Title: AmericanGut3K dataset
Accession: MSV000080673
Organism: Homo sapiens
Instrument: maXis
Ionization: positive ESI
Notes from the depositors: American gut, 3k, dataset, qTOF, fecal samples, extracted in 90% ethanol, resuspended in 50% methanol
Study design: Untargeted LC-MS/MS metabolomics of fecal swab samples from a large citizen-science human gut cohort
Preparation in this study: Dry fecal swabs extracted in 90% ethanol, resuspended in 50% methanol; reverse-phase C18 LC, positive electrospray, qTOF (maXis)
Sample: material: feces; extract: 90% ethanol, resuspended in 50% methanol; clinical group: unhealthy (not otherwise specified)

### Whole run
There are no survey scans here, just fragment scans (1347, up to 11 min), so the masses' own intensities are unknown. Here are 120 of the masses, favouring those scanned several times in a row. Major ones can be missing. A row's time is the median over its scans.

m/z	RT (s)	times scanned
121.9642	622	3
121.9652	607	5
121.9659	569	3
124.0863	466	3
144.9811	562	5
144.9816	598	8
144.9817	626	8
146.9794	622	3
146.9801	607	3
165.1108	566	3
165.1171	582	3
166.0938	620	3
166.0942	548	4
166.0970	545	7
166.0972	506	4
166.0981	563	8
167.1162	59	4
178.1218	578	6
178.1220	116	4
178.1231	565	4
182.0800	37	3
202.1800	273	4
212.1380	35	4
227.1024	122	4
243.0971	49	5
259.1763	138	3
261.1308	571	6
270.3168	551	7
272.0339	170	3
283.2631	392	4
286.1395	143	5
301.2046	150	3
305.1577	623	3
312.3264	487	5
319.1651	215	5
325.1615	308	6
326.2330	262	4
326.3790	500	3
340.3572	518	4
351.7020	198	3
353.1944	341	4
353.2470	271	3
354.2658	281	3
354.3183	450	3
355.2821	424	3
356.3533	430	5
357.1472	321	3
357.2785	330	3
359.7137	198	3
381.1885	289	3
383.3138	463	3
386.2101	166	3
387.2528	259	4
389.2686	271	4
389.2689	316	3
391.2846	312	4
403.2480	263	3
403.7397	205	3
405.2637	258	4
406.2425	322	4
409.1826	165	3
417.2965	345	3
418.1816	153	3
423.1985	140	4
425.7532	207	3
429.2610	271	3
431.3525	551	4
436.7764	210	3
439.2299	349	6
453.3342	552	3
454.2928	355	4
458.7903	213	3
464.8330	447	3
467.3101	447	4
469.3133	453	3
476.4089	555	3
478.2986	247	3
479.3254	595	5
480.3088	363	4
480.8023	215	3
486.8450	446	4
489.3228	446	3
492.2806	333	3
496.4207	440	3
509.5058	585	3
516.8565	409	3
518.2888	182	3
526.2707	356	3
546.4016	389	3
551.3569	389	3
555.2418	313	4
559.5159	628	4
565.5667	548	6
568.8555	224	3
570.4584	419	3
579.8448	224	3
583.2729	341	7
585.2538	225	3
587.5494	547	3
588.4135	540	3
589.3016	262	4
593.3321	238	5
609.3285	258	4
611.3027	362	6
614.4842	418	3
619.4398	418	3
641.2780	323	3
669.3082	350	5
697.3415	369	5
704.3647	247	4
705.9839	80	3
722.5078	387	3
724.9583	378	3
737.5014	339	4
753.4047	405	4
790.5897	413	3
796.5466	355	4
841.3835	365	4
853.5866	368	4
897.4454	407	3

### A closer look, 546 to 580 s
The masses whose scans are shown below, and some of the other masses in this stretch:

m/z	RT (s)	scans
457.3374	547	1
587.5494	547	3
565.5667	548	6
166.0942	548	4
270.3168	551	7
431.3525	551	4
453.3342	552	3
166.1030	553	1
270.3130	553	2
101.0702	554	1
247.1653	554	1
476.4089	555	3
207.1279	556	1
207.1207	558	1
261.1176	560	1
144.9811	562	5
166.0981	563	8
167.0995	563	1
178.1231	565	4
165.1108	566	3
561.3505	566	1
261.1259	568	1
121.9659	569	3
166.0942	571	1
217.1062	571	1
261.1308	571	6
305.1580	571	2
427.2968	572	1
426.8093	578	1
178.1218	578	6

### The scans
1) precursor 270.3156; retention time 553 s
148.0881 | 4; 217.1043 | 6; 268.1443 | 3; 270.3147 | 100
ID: The ion is C18H40N+.

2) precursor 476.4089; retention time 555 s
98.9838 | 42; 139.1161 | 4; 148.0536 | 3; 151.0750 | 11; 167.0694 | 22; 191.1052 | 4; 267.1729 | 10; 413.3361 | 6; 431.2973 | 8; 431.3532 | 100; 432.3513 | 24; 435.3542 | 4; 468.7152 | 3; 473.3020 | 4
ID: Tentative composition C30H54NO3+. This scan alone may not settle the call.
Assigned peaks: 431.3532 C28H47O3+ loss of C2H7N; 167.0694 C9H11O3+; 151.0750 C9H11O2+

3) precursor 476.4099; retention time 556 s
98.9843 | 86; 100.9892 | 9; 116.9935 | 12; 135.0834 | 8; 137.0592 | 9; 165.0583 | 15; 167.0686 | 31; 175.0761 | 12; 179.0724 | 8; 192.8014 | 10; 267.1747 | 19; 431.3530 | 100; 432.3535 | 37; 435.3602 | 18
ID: Tentative composition C30H54NO3+. Some main peaks are unassigned, so the spectrum may be mixed.

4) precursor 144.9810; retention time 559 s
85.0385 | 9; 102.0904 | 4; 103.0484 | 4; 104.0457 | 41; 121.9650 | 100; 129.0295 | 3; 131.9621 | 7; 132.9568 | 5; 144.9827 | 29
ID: Tentative composition C2H7ClO3P+. This scan alone may not settle the call. Some main peaks are unassigned, so the spectrum may be mixed.

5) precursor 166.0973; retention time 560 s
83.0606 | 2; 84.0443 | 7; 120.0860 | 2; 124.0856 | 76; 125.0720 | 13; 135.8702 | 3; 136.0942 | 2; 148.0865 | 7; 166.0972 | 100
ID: The ion is C8H12N3O+. This scan alone may not settle the call.

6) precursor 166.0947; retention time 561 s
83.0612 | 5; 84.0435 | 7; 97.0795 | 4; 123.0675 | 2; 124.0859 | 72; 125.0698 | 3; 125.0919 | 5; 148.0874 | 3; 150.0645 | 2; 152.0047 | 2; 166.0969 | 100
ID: Likely formula C8H11N3O ([M+H]+, ion C8H12N3O+).
Candidates for C8H11N3O [M+H]+, with the chance of each: CC(=O)Nc1ccc(C)c(N)n1 (in silico): 0.08; CC(=O)Nc1cc(C)cc(N)n1 (in silico): 0.04; CC(=O)Nc1nc(N)ccc1C (in silico): 0.03; not listed: 0.85
Assigned peaks: 166.0969 C8H12N3O+ precursor; 125.0698 C6H9N2O+ loss of C2H3N; 124.0859 C6H10N3+ loss of C2H2O; 84.0435 C4H6NO+ loss of C4H6N2; 83.0612 C4H7N2+ loss of C4H5NO

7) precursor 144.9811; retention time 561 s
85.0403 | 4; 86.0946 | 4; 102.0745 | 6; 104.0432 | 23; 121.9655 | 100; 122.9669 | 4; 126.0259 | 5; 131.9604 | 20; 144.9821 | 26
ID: Tentative composition C2H7ClO3P+. This scan alone may not settle the call. Some main peaks are unassigned, so the spectrum may be mixed.

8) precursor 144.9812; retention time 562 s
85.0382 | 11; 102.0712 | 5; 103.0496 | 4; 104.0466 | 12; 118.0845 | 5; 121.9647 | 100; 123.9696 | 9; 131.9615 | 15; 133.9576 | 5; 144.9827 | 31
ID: Tentative composition C2H7ClO3P+. This scan alone may not settle the call. Some main peaks are unassigned, so the spectrum may be mixed.

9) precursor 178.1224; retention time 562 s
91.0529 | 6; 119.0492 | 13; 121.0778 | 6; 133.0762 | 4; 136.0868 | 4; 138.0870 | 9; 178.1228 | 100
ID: The ion is C11H16NO+. This scan alone may not settle the call.

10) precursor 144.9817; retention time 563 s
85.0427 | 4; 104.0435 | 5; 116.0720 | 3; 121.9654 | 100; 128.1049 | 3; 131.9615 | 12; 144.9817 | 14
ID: Reads as inorganic or metal-containing ion.

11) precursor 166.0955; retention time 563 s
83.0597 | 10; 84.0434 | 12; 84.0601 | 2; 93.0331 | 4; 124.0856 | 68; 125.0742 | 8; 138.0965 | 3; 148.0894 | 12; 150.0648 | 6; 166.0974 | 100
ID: Neutral losses: C2H2O to 124.0856. Fragments with one fitting formula: 83.0597 C4H7N2+. No formula scored well. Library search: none.

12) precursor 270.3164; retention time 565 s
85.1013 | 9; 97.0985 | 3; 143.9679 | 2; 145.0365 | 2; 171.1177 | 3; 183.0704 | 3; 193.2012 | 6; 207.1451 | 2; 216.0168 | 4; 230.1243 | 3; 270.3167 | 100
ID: Tentative composition C18H40N+.

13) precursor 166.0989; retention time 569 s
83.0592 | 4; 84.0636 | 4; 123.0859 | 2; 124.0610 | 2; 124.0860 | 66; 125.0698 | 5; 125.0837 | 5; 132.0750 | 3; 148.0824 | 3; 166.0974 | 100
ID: Likely formula C8H11N3O ([M+H]+, ion C8H12N3O+).
Candidates for C8H11N3O [M+H]+, with the chance of each: CC(=O)Nc1ccc(C)c(N)n1 (in silico): 0.05; CC(=O)Nc1nc(N)ccc1C (in silico): 0.05; not listed: 0.90
Assigned peaks: 166.0974 C8H12N3O+ precursor; 125.0698 C6H9N2O+ loss of C2H3N; 124.0860 C6H10N3+ loss of C2H2O; 83.0592 C4H7N2+ loss of C4H5NO

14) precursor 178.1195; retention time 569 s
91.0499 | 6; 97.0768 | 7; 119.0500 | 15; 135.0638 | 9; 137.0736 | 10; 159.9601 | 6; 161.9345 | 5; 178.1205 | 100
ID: Tentative composition C9H17NNaO+. This scan alone may not settle the call.

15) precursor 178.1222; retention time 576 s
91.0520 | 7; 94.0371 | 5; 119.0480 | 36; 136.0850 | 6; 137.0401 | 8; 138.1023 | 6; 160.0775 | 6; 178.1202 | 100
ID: Neutral losses: C3H9N to 119.0480. Tentative formulas, best first: C11H16NO+ 0.12. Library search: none.

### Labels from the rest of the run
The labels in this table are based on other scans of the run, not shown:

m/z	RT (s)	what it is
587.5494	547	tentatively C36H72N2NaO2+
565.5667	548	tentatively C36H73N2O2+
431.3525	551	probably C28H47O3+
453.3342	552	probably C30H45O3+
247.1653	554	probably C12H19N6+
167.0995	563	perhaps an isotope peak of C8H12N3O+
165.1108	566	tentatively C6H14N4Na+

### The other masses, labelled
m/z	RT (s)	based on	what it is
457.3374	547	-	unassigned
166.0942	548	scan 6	probably C8H11N3O [M+H]+
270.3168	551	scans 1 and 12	probably C18H40N+
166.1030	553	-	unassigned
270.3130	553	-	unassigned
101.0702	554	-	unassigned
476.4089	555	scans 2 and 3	tentatively C30H54NO3+
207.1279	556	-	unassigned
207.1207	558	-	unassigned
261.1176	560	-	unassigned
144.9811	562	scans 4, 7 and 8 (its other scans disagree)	tentatively C2H7ClO3P+ (the spectrum may be mixed)
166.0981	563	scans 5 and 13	probably C8H11N3O [M+H]+
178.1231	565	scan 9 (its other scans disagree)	probably C11H16NO+
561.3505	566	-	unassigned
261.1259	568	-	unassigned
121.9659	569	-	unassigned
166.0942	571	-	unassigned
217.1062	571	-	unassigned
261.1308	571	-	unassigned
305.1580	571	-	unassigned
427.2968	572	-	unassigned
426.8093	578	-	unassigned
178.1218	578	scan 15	unassigned